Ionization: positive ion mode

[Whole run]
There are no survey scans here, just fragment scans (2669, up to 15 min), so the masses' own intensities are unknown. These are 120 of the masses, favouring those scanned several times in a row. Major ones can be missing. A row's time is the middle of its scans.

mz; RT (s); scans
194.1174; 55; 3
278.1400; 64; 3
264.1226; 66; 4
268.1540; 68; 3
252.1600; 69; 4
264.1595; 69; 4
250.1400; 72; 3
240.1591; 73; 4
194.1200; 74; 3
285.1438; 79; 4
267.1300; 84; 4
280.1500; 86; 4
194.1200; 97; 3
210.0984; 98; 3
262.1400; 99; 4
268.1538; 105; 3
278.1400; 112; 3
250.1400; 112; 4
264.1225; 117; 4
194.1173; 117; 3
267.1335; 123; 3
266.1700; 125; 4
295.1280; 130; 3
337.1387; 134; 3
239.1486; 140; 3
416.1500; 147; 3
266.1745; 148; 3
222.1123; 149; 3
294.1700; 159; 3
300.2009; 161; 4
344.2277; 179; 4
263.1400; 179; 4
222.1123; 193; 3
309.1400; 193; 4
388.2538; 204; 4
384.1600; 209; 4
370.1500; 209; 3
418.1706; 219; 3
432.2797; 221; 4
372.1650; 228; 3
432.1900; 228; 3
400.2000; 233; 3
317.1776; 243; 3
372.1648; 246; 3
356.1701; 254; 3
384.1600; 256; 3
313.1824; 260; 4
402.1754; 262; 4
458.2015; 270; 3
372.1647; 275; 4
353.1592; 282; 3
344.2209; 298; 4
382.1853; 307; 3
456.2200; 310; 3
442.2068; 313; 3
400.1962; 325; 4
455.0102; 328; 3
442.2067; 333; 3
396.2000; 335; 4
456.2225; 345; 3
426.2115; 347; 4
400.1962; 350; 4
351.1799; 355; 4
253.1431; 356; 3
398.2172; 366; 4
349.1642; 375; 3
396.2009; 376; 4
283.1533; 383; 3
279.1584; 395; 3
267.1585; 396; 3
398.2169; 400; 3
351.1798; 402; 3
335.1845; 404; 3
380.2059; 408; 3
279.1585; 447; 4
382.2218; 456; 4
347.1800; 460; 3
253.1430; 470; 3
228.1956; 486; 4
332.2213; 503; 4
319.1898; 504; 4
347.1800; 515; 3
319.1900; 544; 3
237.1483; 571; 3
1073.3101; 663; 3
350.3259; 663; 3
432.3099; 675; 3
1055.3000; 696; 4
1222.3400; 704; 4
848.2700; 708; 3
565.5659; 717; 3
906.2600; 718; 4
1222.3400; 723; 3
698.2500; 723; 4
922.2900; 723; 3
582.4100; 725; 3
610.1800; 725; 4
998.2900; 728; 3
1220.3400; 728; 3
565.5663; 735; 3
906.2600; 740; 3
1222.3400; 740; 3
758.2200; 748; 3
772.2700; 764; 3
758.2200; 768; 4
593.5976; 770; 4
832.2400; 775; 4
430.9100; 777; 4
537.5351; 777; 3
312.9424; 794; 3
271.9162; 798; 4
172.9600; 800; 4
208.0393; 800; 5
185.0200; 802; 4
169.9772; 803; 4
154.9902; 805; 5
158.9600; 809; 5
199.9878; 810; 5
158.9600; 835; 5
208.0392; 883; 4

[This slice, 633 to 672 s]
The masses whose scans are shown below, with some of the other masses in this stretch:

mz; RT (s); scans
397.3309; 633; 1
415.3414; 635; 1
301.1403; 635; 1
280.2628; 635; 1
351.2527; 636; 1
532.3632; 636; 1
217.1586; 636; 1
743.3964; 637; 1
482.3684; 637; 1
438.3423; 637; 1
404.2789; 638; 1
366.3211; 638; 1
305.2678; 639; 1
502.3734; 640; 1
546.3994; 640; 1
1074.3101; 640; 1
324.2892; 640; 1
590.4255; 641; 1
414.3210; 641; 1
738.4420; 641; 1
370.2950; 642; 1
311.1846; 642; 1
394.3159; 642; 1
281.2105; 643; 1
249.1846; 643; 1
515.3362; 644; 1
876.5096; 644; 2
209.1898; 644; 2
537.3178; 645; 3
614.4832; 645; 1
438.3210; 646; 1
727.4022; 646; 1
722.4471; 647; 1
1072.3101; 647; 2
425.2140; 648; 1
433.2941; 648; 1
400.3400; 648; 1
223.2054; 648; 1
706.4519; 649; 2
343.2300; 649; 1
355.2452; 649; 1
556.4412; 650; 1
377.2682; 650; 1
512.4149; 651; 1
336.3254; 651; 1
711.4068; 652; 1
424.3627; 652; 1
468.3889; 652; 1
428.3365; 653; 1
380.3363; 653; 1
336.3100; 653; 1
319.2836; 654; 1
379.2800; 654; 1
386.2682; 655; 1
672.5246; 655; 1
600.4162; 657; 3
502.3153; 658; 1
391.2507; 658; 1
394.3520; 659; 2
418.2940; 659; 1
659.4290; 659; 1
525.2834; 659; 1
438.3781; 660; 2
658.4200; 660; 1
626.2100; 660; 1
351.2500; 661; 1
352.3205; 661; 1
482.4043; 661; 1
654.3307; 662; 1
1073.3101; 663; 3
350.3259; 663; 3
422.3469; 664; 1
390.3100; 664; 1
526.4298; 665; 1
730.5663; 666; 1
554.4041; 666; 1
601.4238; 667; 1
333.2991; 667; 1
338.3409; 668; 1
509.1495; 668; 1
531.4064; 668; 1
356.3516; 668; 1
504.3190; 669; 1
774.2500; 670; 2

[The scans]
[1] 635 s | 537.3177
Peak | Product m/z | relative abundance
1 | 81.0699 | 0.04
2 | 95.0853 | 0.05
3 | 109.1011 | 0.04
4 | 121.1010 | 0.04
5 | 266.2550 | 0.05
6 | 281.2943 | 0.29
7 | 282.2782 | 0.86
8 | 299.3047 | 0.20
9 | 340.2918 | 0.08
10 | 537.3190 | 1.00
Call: Ion formula C31H46NaO6+; adduct and structure open. This ion alone may not settle the call. Much of the strong signal is not assigned to this ion.

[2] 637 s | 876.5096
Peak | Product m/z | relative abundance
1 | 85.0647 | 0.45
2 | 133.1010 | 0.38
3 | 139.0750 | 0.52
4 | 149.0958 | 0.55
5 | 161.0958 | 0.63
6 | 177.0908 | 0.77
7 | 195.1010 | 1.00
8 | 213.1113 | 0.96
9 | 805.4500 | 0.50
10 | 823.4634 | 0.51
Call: [M+NH4]+ of C47H70O14; a weak lead is CC1=CC(C)CC2(C)CCC(O2)C23CCC(C)(CC(O2)C2OC(C)(CC2=O)C2OC4(CCCC(O4)C(C)C(=O)OC4CC(C5(O)OCCC(C)C5O)OC4C=C1)CCC2O)O3 or something close to it. Confidence 0.51.
Assigned peaks: m/z 823.4634 C47H67O12+ loss of 2 H2O + NH3 | m/z 805.4500 C47H65O11+ | m/z 213.1113 C11H17O4+ | m/z 195.1010 C11H15O3+ | m/z 177.0908 C11H13O2+ | m/z 161.0958 C11H13O+ | m/z 149.0958 C10H13O+ | m/z 139.0750 C8H11O2+ | m/z 85.0647 C5H9O+

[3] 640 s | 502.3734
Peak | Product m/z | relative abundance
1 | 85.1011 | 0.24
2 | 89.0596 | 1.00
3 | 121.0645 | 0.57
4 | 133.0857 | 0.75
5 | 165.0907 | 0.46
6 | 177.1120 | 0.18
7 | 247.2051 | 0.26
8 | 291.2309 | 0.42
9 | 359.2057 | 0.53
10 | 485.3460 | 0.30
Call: Likely formula C27H48O7 ([M+NH4]+, ion C27H52NO7+). Confidence 1.00. Class: Benzene and substituted derivatives.
Candidates for C27H48O7 [M+NH4]+, with the chance of each: CCCCCCC(C)(C)c1ccc(OCCOCCOCCOCCOCCOCCO)cc1 (0.21) | CCCCCCCCCc1ccc(OCCOCCOCCOCCOCCOCCO)cc1 (0.14) | something else (0.65)
Assigned peaks: m/z 485.3460 C27H49O7+ loss of NH3 | m/z 359.2057 C18H31O7+ | m/z 247.2051 C17H27O+ | m/z 165.0907 C10H13O2+ | m/z 121.0645 C8H9O+ | m/z 85.1011 C6H13+

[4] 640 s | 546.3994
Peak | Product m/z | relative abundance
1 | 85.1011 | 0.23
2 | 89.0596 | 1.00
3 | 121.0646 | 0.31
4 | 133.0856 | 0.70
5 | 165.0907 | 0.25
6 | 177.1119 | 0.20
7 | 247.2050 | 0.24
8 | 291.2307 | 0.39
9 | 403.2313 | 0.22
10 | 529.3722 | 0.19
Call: [M+NH4]+ of C29H52O8; a weak lead is CCCCCCCCCc1ccc(OCCOCCOCCOCCOCCOCCOCCO)cc1 or something close to it. Confidence 0.52. Class: Benzene and substituted derivatives.
Candidates for C29H52O8 [M+NH4]+, with the chance of each: CCCCCCCCCc1ccc(OCCOCCOCCOCCOCCOCCOCCO)cc1 (0.22) | CCCCCCC(C)(C)c1ccc(OCCOCCOCCOCCOCCOCCOCCO)cc1 (0.18) | something else (0.60)
Assigned peaks: m/z 529.3722 C29H53O8+ loss of NH3 | m/z 403.2313 C20H35O8+ | m/z 291.2307 C19H31O2+ | m/z 247.2050 C17H27O+ | m/z 165.0907 C10H13O2+ | m/z 121.0646 C8H9O+ | m/z 85.1011 C6H13+

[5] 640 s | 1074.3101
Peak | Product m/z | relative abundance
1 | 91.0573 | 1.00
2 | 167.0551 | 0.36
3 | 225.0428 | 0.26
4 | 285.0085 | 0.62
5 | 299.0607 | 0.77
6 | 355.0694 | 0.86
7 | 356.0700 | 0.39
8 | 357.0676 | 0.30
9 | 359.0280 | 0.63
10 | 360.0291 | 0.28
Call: Likely siloxane background ion. Confidence 0.95.

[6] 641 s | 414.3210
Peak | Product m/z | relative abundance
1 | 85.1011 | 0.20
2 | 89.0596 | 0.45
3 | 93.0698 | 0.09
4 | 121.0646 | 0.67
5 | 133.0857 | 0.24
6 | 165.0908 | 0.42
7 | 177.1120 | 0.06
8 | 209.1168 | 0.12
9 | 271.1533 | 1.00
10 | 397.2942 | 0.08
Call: Likely formula C23H40O5 ([M+NH4]+, ion C23H44NO5+). Confidence 1.00.
Assigned peaks: m/z 397.2942 C23H41O5+ loss of NH3 | m/z 271.1533 C14H23O5+ | m/z 209.1168 C12H17O3+ | m/z 165.0908 C10H13O2+ | m/z 121.0646 C8H9O+ | m/z 93.0698 C7H9+ | m/z 85.1011 C6H13+

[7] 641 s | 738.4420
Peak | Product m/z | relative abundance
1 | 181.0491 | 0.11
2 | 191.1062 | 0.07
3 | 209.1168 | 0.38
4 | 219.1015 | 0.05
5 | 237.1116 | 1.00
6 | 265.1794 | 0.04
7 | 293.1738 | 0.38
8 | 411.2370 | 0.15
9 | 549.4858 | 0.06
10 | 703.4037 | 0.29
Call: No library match. Candidate ion formulas, none certain: C39H64NO12+ 0.57. Assuming C39H64NO12+: fragment formulas: 703.4037 C39H59O11+, 411.2370 C22H35O7+, 293.1738 C17H25O4+, 237.1116 C13H17O4+, 219.1015 C13H15O3+, 209.1168 C12H17O3+, 191.1062 C12H15O2+, 181.0491 C9H9O4+. Mass differences fit H2O + NH3 to 703.4037.

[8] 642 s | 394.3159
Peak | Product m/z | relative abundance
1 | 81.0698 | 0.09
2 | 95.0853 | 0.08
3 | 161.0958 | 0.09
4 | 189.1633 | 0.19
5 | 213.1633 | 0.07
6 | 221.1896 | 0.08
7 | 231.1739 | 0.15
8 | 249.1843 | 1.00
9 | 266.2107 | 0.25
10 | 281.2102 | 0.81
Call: Best ion formula, uncertain: C20H44NO6+. A better scan would help confirm this.

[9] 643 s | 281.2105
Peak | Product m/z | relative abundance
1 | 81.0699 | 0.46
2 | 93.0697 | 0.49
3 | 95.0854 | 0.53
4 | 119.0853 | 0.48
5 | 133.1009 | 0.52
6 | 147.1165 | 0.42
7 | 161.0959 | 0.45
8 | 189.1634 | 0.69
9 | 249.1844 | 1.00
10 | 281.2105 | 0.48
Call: Tentatively the lipid FA 16:3;O methyl ester (C17H28O3, [M+H]+). Confidence 0.66.
Assigned peaks: m/z 281.2105 C17H29O3+ (precursor) | m/z 249.1844 C16H25O2+ loss of CH4O | m/z 189.1634 C14H21+ loss of C3H8O3 | m/z 147.1165 C11H15+ | m/z 119.0853 C9H11+ | m/z 95.0854 C7H11+ | m/z 93.0697 C7H9+ | m/z 81.0699 C6H9+

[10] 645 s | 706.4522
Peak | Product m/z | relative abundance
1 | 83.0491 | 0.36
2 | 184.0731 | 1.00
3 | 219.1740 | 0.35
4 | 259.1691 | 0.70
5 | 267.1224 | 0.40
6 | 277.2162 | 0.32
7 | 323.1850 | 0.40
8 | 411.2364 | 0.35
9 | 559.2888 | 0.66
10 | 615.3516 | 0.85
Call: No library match. Formula: undetermined. Low-mass fragments fit 83.0491 C5H7O+.

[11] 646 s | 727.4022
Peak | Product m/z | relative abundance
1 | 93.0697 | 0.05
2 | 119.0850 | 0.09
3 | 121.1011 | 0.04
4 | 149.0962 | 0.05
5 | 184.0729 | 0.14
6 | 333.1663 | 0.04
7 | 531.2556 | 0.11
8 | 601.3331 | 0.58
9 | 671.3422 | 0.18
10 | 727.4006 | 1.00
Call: Likely formula C39H60O11 ([M+Na]+, ion C39H60NaO11+). A better scan would help confirm this. Confidence 0.72.
Assigned peaks: m/z 727.4006 C39H60NaO11+ (precursor) | m/z 333.1663 C17H26NaO5+ | m/z 149.0962 C10H13O+ | m/z 119.0850 C9H11+ | m/z 93.0697 C7H9+

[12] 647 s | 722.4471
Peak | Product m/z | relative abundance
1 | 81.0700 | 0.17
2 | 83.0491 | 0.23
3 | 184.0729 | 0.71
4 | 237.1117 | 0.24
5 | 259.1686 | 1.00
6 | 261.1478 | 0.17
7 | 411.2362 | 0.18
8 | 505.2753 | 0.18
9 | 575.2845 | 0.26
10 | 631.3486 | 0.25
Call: Appears at about the same time as scan 11, and the two masses fit one molecule, C39H60O11, as [M+Na]+ there and [M+NH4]+ here. Going by this scan only: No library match. Formula: undetermined. Low-mass fragments fit 83.0491 C5H7O+, 81.0700 C6H9+.

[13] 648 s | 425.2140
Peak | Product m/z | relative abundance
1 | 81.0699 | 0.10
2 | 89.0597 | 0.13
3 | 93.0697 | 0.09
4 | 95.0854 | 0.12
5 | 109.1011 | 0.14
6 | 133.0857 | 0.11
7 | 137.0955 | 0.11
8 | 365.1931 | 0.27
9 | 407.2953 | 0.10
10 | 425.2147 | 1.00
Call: Best ion formula, uncertain: C20H34NaO8+. A better scan would help confirm this. Confidence 0.80.
Assigned peaks: m/z 425.2147 C20H34NaO8+ (precursor) | m/z 365.1931 C18H30NaO6+ loss of C2H4O2 | m/z 137.0955 C9H13O+ | m/z 109.1011 C8H13+ | m/z 95.0854 C7H11+ | m/z 93.0697 C7H9+ | m/z 89.0597 C4H9O2+ | m/z 81.0699 C6H9+

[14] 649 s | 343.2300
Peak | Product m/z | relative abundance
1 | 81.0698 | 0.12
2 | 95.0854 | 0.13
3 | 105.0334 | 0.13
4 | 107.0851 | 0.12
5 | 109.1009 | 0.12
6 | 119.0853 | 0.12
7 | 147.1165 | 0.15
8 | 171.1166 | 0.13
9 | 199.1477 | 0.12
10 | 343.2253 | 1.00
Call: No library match. Candidate ion formulas, none certain: C19H35O3S+ 0.11. Low-mass fragments fit 119.0853 C9H11+, 109.1009 C8H13+, 107.0851 C8H11+, 95.0854 C7H11+, 81.0698 C6H9+.

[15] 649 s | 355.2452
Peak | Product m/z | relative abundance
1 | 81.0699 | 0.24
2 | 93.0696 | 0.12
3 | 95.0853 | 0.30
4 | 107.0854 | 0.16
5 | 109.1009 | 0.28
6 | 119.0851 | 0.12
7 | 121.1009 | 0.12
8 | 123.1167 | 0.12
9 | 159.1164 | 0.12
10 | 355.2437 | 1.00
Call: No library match. Formula: undetermined. Low-mass fragments fit 159.1164 C12H15+, 123.1167 C9H15+, 119.0851 C9H11+, 109.1009 C8H13+, 107.0854 C8H11+, 95.0853 C7H11+, 93.0696 C7H9+, 81.0699 C6H9+.

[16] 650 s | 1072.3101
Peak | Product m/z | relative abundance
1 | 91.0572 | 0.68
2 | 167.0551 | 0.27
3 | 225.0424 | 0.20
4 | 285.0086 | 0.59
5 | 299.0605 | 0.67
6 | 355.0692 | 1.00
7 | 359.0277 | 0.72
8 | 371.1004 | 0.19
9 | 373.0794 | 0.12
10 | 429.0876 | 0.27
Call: Likely siloxane background ion. Confidence 0.95.

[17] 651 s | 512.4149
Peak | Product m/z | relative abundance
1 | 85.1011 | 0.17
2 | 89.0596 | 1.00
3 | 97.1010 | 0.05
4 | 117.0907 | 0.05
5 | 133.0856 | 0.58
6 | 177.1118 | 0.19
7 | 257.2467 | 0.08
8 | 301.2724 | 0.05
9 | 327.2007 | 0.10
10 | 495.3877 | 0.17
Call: Likely Dodecylheptaglycol, CCCCCCCCCCCCOCCOCCOCCOCCOCCOCCOCCO or a close isomer (C26H54O8, [M+NH4]+). Confidence 0.70. Class: Organooxygen compounds.
Assigned peaks: m/z 495.3877 C26H55O8+ loss of NH3 | m/z 327.2007 C14H31O8+ | m/z 257.2467 C16H33O2+ | m/z 177.1118 C8H17O4+ | m/z 117.0907 C6H13O2+ | m/z 97.1010 C7H13+ | m/z 89.0596 C4H9O2+ | m/z 85.1011 C6H13+

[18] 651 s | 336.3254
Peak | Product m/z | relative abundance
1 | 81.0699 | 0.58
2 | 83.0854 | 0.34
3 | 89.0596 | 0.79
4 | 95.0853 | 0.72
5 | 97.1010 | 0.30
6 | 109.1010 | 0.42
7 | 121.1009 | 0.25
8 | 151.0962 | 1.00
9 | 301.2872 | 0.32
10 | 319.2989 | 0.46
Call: Best ion formula, uncertain: C22H42NO+. Confidence 0.87.
Assigned peaks: m/z 319.2989 C22H39O+ loss of NH3 | m/z 301.2872 C22H37+ loss of H2O + NH3 | m/z 109.1010 C8H13+ | m/z 97.1010 C7H13+ | m/z 95.0853 C7H11+ | m/z 83.0854 C6H11+ | m/z 81.0699 C6H9+

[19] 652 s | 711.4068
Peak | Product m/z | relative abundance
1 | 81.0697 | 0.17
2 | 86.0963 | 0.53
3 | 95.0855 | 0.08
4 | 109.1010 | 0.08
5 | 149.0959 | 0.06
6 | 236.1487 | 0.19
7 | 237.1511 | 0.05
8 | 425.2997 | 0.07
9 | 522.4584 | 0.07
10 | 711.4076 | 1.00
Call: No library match. Formula: undetermined. Low-mass fragments fit 149.0959 C10H13O+, 109.1010 C8H13+, 95.0855 C7H11+, 86.0963 C5H12N+, 81.0697 C6H9+. Commonly read as 86.0963 (leucine or isoleucine immonium), though other structures fit.

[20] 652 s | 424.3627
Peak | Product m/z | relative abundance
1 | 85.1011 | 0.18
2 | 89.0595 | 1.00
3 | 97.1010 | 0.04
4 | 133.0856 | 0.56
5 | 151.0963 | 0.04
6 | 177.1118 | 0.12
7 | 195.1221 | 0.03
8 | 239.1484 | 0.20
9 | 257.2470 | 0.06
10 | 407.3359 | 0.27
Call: Likely Laureth-5, CCCCCCCCCCCCOCCOCCOCCOCCOCCO or a close isomer (C22H46O6, [M+NH4]+). Confidence 0.82. Class: Organooxygen compounds.
Assigned peaks: m/z 407.3359 C22H47O6+ loss of NH3 | m/z 239.1484 C10H23O6+ | m/z 151.0963 C6H15O4+ | m/z 97.1010 C7H13+ | m/z 85.1011 C6H13+

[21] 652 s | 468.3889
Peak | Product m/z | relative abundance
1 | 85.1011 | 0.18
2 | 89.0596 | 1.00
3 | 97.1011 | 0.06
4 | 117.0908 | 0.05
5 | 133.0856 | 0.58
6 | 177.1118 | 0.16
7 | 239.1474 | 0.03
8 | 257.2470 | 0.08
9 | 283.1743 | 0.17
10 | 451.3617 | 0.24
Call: Likely formula C24H50O7 ([M+NH4]+, ion C24H54NO7+). Confidence 0.81. Class: Organooxygen compounds.
Candidates for C24H50O7 [M+NH4]+, with the chance of each: Hexaethylene glycol monododecyl ether, CCCCCCCCCCCCOCCOCCOCCOCCOCCOCCO (0.38) | CCCCCCCCCCC(C)OCCOCCOCCOCCOCCOCCO (in silico) (0.05) | something else (0.57)
Assigned peaks: m/z 451.3617 C24H51O7+ loss of NH3 | m/z 283.1743 C12H27O7+ | m/z 257.2470 C16H33O2+ | m/z 117.0908 C6H13O2+ | m/z 97.1011 C7H13+ | m/z 85.1011 C6H13+

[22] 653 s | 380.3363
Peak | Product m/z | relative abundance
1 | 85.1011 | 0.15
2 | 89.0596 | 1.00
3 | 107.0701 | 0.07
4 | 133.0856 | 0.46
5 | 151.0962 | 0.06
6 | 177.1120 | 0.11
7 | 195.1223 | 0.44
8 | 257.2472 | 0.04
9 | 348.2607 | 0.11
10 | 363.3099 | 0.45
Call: Likely 3,6,9,12-Tetraoxatetracosan-1-ol, CCCCCCCCCCCCOCCOCCOCCOCCO or a close isomer (C20H42O5, [M+NH4]+). Confidence 0.83. Class: Organooxygen compounds.
Assigned peaks: m/z 363.3099 C20H43O5+ loss of NH3 | m/z 195.1223 C8H19O5+ | m/z 151.0962 C6H15O4+ | m/z 107.0701 C4H11O3+ | m/z 85.1011 C6H13+

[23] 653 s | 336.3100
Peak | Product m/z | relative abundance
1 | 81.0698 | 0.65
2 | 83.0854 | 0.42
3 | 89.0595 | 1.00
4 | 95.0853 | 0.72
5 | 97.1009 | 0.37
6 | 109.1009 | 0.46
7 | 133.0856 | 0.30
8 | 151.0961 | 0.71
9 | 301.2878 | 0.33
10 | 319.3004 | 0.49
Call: Likely Triethylene Glycol Monododecyl Ether, CCCCCCCCCCCCOCCOCCOCCO or a close isomer (C18H38O4, [M+NH4]+). Confidence 0.77.
Assigned peaks: m/z 151.0961 C6H15O4+ | m/z 109.1009 C8H13+ | m/z 97.1009 C7H13+ | m/z 95.0853 C7H11+ | m/z 83.0854 C6H11+ | m/z 81.0698 C6H9+

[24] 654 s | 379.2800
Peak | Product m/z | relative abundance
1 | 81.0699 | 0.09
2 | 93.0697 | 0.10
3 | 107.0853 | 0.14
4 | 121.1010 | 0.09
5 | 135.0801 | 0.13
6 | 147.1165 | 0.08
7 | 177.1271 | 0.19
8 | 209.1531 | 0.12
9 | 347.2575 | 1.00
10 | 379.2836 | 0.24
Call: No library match. Formula: undetermined. Low-mass fragments fit 147.1165 C11H15+, 135.0801 C9H11O+, 107.0853 C8H11+, 93.0697 C7H9+, 81.0699 C6H9+.

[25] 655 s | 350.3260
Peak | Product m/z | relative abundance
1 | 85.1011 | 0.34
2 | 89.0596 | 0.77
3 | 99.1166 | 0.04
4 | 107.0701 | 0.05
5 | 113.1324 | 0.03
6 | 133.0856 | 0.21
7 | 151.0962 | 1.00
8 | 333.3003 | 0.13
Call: [M+NH4]+ of C19H40O4; a weak lead is 2-[2-(2-tridecoxyethoxy)ethoxy]ethanol, CCCCCCCCCCCCCOCCOCCOCCO or something close to it. Confidence 0.57. Class: Organooxygen compounds.
Assigned peaks: m/z 333.3003 C19H41O4+ loss of NH3 | m/z 151.0962 C6H15O4+ | m/z 107.0701 C4H11O3+ | m/z 85.1011 C6H13+

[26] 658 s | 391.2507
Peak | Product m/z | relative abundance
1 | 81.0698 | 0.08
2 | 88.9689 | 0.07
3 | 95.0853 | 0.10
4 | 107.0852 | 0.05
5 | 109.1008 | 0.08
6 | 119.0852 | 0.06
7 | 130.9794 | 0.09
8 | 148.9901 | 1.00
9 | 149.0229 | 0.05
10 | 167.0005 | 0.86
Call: Likely formula C20H38O5S ([M+H]+, ion C20H39O5S+). Confidence 0.84.
Candidates for C20H38O5S [M+H]+, with the chance of each: CCCCC(CC)COC(=O)CS(=O)CC(=O)OCC(CC)CCCC (in silico) (0.13) | bis(2-ethylhexyl) 2-hydroxysulfanylbutanedioate, CCCCC(CC)COC(=O)CC(SO)C(=O)OCC(CC)CCCC (0.04) | something else (0.83)
Assigned peaks: m/z 167.0005 C4H7O5S+ | m/z 148.9901 C4H5O4S+ | m/z 130.9794 C4H3O3S+ | m/z 119.0852 C9H11+ | m/z 109.1008 C8H13+ | m/z 107.0852 C8H11+ | m/z 95.0853 C7H11+ | m/z 88.9689 C2HO2S+ | m/z 81.0698 C6H9+

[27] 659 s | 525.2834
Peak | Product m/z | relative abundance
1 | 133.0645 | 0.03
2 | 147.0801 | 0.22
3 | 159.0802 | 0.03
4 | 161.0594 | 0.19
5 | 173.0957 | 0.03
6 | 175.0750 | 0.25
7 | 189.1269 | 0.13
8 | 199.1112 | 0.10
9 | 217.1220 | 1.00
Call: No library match. Candidate ion formulas, none certain: C31H41O7+ 0.88; C24H46O10P+ 0.08. Assuming C31H41O7+: assigned ions: 217.1220 C14H17O2+, 199.1112 C14H15O+, 189.1269 C13H17O+, 175.0750 C11H11O2+, 161.0594 C10H9O2+, 147.0801 C10H11O+.

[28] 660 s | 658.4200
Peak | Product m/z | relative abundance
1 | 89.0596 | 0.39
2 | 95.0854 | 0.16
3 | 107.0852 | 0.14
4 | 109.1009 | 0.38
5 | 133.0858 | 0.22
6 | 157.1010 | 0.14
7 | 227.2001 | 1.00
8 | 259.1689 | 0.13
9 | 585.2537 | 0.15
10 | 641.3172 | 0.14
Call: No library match. Formula: undetermined. Low-mass fragments fit 157.1010 C12H13+, 109.1009 C8H13+, 107.0852 C8H11+, 95.0854 C7H11+, 89.0596 C4H9O2+. Commonly read as 89.0596 (polyethylene glycol unit), though other structures fit.

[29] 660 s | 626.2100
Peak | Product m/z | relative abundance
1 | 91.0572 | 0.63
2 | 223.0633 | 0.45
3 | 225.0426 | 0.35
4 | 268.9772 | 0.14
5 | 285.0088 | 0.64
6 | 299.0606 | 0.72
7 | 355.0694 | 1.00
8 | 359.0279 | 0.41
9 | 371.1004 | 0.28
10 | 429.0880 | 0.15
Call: Likely siloxane background ion. Confidence 0.95.

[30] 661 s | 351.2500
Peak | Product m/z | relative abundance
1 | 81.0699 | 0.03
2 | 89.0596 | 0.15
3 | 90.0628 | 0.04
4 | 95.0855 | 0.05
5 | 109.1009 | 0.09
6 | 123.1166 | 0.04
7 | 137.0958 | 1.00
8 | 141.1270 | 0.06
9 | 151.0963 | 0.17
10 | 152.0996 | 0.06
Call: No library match. Formula: undetermined. Low-mass fragments fit 141.1270 C9H17O+, 137.0958 C9H13O+, 109.1009 C8H13+, 89.0596 C4H9O2+. Commonly read as 89.0596 (polyethylene glycol unit), though other structures fit.

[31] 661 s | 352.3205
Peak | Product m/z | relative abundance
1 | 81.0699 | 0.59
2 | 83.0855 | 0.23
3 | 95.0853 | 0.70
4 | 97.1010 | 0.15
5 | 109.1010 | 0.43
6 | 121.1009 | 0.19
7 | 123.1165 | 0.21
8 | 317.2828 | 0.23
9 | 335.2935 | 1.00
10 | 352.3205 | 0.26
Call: Likely formula C22H38O2 ([M+NH4]+, ion C22H42NO2+). Confidence 0.77.
Assigned peaks: m/z 352.3205 C22H42NO2+ (precursor) | m/z 335.2935 C22H39O2+ loss of NH3 | m/z 317.2828 C22H37O+ loss of H2O + NH3 | m/z 123.1165 C9H15+ | m/z 109.1010 C8H13+ | m/z 97.1010 C7H13+ | m/z 95.0853 C7H11+ | m/z 83.0855 C6H11+ | m/z 81.0699 C6H9+

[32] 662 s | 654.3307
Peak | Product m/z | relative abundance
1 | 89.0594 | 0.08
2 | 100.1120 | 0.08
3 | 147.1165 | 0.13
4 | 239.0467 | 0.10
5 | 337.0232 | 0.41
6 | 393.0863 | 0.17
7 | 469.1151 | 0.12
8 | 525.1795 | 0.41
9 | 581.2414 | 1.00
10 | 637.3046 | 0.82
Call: [M+NH4]+ of C33H50O8P2; best candidate, uncertain: CC(C)(C)c1ccc(OP2(=O)OCC3(CO2)COP(=O)(Oc2ccc(C(C)(C)C)cc2C(C)(C)C)OC3)c(C(C)(C)C)c1. Confidence 0.65.
Candidates for C33H50O8P2 [M+NH4]+, with the chance of each: CC(C)(C)c1ccc(OP2(=O)OCC3(CO2)COP(=O)(Oc2ccc(C(C)(C)C)cc2C(C)(C)C)OC3)c(C(C)(C)C)c1 (0.65) | something else (0.35)
Assigned peaks: m/z 637.3046 C33H51O8P2+ loss of NH3 | m/z 581.2414 C29H43O8P2+ loss of C4H11N | m/z 525.1795 C25H35O8P2+ | m/z 469.1151 C21H27O8P2+ | m/z 393.0863 C15H23O8P2+ | m/z 337.0232 C11H15O8P2+ | m/z 239.0467 C11H12O4P+ | m/z 147.1165 C11H15+

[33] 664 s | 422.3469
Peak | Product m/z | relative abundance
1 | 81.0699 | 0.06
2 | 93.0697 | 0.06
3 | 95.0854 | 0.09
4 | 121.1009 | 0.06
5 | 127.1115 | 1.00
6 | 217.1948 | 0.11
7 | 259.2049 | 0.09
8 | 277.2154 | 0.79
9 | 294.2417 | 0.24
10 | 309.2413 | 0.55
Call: Best ion formula, uncertain: C22H48NO6+. A better scan would help confirm this. Confidence 0.68.
Candidates for C22H44O6 [M+NH4]+, with the chance of each: 2-[2-[2-(2-dodecoxyethoxy)ethoxy]ethoxy]ethyl acetate, CCCCCCCCCCCCOCCOCCOCCOCCOC(C)=O (0.14) | methyl 3-[2-[2-(2-dodecoxyethoxy)ethoxy]ethoxy]propanoate, CCCCCCCCCCCCOCCOCCOCCOCCC(=O)OC (0.09) | something else (0.77)
Assigned peaks: m/z 309.2413 C19H33O3+ | m/z 217.1948 C16H25+ | m/z 127.1115 C8H15O+ | m/z 95.0854 C7H11+ | m/z 93.0697 C7H9+ | m/z 81.0699 C6H9+

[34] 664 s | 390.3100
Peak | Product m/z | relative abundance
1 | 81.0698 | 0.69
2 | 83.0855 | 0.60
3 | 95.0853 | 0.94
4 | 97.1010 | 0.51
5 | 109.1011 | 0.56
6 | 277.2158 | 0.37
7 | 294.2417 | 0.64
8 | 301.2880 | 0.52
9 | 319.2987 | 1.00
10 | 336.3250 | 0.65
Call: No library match. Candidate ion formulas, none certain: C23H40N3O2+ 0.10. Low-mass fragments fit 109.1011 C8H13+, 97.1010 C7H13+, 95.0853 C7H11+, 83.0855 C6H11+, 81.0698 C6H9+.

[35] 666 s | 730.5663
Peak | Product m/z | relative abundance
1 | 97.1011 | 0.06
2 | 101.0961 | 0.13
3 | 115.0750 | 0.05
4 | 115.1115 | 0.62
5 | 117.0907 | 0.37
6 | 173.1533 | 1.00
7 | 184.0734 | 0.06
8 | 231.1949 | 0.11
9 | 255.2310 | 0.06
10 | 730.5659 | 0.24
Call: Likely formula C37H76O12 ([M+NH4]+, ion C37H80NO12+). Confidence 0.89. Class: Organooxygen compounds.
Candidates for C37H76O12 [M+NH4]+, with the chance of each: CCCCOCC(C)OCC(C)OCC(C)OCC(C)OCC(C)OCC(C)OCC(C)OCC(C)OCC(C)OCC(C)OCC(C)O (0.38) | CCCCOC(C)COC(C)COC(C)COC(C)COC(C)COC(C)COC(C)COC(C)COC(C)COC(C)COC(C)CO (0.13) | CCCCOCCCOCCCOCCCOCCCOCCCOCCCOCCCOCCCOCCCOCCCOCCCO (0.03) | something else (0.46)
Assigned peaks: m/z 730.5659 C37H80NO12+ (precursor) | m/z 255.2310 C16H31O2+ | m/z 231.1949 C13H27O3+ | m/z 173.1533 C10H21O2+ | m/z 117.0907 C6H13O2+ | m/z 115.1115 C7H15O+ | m/z 115.0750 C6H11O2+ | m/z 101.0961 C6H13O+ | m/z 97.1011 C7H13+

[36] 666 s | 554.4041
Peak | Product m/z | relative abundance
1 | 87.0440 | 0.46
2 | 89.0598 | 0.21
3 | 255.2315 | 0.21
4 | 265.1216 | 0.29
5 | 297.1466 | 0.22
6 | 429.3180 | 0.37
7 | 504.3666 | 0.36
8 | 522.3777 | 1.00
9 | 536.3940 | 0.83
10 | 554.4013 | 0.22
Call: Ion formula C31H56NO7+; adduct and structure open. A better scan would help confirm this. Confidence 0.96.
Assigned peaks: m/z 554.4013 C31H56NO7+ (precursor) | m/z 536.3940 C31H54NO6+ loss of H2O | m/z 522.3777 C30H52NO6+ loss of CH4O | m/z 504.3666 C30H50NO5+ | m/z 297.1466 C19H21O3+ | m/z 265.1216 C18H17O2+ | m/z 255.2315 C16H31O2+ | m/z 87.0440 C4H7O2+

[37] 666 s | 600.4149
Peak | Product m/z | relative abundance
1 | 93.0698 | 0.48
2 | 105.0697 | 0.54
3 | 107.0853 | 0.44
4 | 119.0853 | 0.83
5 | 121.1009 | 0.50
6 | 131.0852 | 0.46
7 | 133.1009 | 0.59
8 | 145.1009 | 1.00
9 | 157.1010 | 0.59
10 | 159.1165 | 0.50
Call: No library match. Formula: undetermined. Low-mass fragments fit 159.1165 C12H15+, 157.1010 C12H13+, 131.0852 C10H11+, 119.0853 C9H11+, 107.0853 C8H11+, 105.0697 C8H9+, 93.0698 C7H9+.

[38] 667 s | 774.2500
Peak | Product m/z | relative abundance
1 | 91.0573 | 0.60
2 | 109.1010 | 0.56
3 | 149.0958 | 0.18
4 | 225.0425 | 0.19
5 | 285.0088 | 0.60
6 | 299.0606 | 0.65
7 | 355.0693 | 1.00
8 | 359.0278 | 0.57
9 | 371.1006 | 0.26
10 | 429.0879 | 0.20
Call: Likely siloxane background ion. A better scan would help confirm this. Confidence 0.93.

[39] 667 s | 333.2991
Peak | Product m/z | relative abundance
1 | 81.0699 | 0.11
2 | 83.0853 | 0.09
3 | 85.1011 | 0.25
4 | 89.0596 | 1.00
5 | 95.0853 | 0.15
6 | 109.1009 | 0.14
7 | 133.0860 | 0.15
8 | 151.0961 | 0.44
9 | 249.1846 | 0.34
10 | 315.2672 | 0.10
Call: This mass peaks at the same time as that of scan 25, and the two masses fit one molecule, C19H40O4, as [M+NH4]+ there and [M+H]+ here. [M+H]+ of C19H40O4; a weak lead is 2-[2-(2-tridecoxyethoxy)ethoxy]ethanol, CCCCCCCCCCCCCOCCOCCOCCO or something close to it. Confidence 0.51. Class: Organooxygen compounds.
Candidates for C19H40O4 [M+H]+, with the chance of each: 2-[2-(2-tridecoxyethoxy)ethoxy]ethanol, CCCCCCCCCCCCCOCCOCCOCCO (0.27) | something else (0.73)
Assigned peaks: m/z 151.0961 C6H15O4+ | m/z 109.1009 C8H13+ | m/z 95.0853 C7H11+ | m/z 85.1011 C6H13+ | m/z 83.0853 C6H11+ | m/z 81.0699 C6H9+

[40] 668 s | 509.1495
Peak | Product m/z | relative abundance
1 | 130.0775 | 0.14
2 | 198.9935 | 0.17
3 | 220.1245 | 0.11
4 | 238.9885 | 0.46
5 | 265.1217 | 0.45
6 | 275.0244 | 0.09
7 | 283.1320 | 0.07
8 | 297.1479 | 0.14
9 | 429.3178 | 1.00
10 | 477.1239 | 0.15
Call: Likely calcium adduct ion: CaC15H32N3O12Na+. Confidence 0.51.

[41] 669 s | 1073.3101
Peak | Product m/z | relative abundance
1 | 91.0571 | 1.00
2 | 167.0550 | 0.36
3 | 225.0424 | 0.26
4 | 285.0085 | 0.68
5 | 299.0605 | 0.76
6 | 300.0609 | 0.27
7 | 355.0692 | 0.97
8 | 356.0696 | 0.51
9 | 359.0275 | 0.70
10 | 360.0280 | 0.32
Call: Likely siloxane background ion. Confidence 0.95.

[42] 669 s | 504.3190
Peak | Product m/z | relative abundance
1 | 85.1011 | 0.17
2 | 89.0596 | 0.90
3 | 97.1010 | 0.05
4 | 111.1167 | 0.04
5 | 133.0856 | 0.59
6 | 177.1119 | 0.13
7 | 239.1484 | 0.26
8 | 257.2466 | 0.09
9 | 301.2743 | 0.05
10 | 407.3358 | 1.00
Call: Likely C12-alkyl-5-ethoxy-sulfate, CCCCCCCCCCCCOCCOCCOCCOCCOCCOS(=O)(=O)O or a close isomer (C22H46O9S, [M+NH4]+). Confidence 0.74. Class: Organic sulfuric acids and derivatives.
Assigned peaks: m/z 407.3358 C22H47O6+ loss of H3NO3S | m/z 301.2743 C18H37O3+ | m/z 257.2466 C16H33O2+ | m/z 239.1484 C10H23O6+ | m/z 177.1119 C8H17O4+ | m/z 111.1167 C8H15+ | m/z 97.1010 C7H13+ | m/z 89.0596 C4H9O2+ | m/z 85.1011 C6H13+

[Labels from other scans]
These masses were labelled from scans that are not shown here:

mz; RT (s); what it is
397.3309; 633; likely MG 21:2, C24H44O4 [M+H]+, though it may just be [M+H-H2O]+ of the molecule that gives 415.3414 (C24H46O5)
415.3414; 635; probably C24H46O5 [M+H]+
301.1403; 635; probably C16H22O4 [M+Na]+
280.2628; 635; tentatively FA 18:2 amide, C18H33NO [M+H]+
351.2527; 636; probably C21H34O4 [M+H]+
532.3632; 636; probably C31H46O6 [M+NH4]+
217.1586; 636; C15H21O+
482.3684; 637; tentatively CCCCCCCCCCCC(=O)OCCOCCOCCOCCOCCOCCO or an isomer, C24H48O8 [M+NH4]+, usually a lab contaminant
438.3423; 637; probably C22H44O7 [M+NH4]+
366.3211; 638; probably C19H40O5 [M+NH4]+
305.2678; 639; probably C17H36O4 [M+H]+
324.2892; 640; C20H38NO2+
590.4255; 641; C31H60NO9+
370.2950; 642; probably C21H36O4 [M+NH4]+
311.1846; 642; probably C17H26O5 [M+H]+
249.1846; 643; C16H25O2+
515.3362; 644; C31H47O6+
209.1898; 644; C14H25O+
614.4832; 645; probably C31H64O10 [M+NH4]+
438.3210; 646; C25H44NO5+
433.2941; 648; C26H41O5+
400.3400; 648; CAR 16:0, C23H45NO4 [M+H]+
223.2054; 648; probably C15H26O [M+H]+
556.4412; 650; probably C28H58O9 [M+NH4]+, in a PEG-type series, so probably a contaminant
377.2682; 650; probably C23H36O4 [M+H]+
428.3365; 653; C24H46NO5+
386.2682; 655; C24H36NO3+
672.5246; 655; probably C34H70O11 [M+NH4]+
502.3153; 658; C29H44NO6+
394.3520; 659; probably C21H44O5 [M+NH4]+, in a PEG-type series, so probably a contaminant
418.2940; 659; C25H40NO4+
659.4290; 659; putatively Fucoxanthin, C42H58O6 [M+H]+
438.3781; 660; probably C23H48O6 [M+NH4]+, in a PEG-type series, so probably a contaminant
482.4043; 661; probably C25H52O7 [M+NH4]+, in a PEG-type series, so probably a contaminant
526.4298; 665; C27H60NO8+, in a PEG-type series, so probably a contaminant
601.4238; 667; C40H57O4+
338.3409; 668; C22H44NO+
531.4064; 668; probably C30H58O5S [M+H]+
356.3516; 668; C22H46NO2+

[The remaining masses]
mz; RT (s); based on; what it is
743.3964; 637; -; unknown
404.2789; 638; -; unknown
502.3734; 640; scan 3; probably C27H48O7 [M+NH4]+
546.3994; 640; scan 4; tentatively CCCCCCCCCc1ccc(OCCOCCOCCOCCOCCOCCOCCO)cc1 or an isomer, C29H52O8 [M+NH4]+, usually a lab contaminant
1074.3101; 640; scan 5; probably a siloxane background ion
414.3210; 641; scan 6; probably C23H40O5 [M+NH4]+
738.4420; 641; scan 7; unknown
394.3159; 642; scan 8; tentatively C20H44NO6+
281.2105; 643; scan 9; tentatively FA 16:3;O methyl ester, C17H28O3 [M+H]+
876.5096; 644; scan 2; tentatively CC1=CC(C)CC2(C)CCC(O2)C23CCC(C)(CC(O2)C2OC(C)(CC2=O)C2OC4(CCCC(O4)C(C)C(=O)OC4CC(C5(O)OCCC(C)C5O)OC4C=C1)CCC2O)O3 or an isomer, C47H70O14 [M+NH4]+
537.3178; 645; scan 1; probably C31H46NaO6+ (the spectrum may be mixed)
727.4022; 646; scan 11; probably C39H60O11 [M+Na]+
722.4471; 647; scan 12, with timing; probably [M+NH4]+ of the molecule that gives 727.4022 (C39H60O11)
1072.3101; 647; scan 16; probably a siloxane background ion
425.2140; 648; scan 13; tentatively C20H34NaO8+
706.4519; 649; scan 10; unknown
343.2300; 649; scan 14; unknown
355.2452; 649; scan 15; unknown
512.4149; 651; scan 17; likely Dodecylheptaglycol or an isomer, C26H54O8 [M+NH4]+, usually a lab contaminant
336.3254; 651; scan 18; tentatively C22H42NO+
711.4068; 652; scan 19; unknown
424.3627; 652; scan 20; likely Laureth-5 or an isomer, C22H46O6 [M+NH4]+, usually a lab contaminant
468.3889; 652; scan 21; probably C24H50O7 [M+NH4]+, in a PEG-type series, so probably a contaminant
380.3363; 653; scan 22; likely 3,6,9,12-Tetraoxatetracosan-1-ol or an isomer, C20H42O5 [M+NH4]+, usually a lab contaminant
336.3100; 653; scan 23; likely Triethylene Glycol Monododecyl Ether or an isomer, C18H38O4 [M+NH4]+, usually a lab contaminant
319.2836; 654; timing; probably [M+H]+ of the molecule that gives 336.3100 (likely Triethylene Glycol Monododecyl Ether or an isomer), usually a lab contaminant
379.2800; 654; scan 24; unknown
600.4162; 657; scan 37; unknown
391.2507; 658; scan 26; probably C20H38O5S [M+H]+
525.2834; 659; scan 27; unknown
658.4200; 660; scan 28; unknown
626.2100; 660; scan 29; probably a siloxane background ion
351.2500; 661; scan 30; unknown
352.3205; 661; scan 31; probably C22H38O2 [M+NH4]+
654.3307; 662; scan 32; tentatively CC(C)(C)c1ccc(OP2(=O)OCC3(CO2)COP(=O)(Oc2ccc(C(C)(C)C)cc2C(C)(C)C)OC3)c(C(C)(C)C)c1, C33H50O8P2 [M+NH4]+, usually a lab contaminant
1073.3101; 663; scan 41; probably a siloxane background ion
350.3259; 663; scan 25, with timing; probably [M+NH4]+ of the molecule that gives 333.2991 (tentatively 2-[2-(2-tridecoxyethoxy)ethoxy]ethanol or an isomer), usually a lab contaminant
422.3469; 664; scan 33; tentatively C22H48NO6+
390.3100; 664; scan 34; unknown
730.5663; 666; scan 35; probably C37H76O12 [M+NH4]+
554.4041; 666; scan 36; probably C31H56NO7+
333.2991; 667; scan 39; tentatively 2-[2-(2-tridecoxyethoxy)ethoxy]ethanol or an isomer, C19H40O4 [M+H]+, usually a lab contaminant
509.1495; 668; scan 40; probably a calcium adduct ion
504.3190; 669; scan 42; likely C12-alkyl-5-ethoxy-sulfate or an isomer, C22H46O9S [M+NH4]+, usually a lab contaminant
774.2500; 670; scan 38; probably a siloxane background ion

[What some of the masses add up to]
- At 646 s, 2 masses probably come from one molecule, C39H60O11: 727.4022 [M+Na]+ and 722.4471 [M+NH4]+.
- At 653 s, 2 masses probably come from one molecule, likely Triethylene Glycol Monododecyl Ether or an isomer (C18H38O4), usually a lab contaminant: 336.3100 [M+NH4]+ and 319.2836 [M+H]+.
- At 667 s, 2 masses probably come from one molecule, tentatively 2-[2-(2-tridecoxyethoxy)ethoxy]ethanol or an isomer (C19H40O4), usually a lab contaminant: 333.2991 [M+H]+ and 350.3259 [M+NH4]+.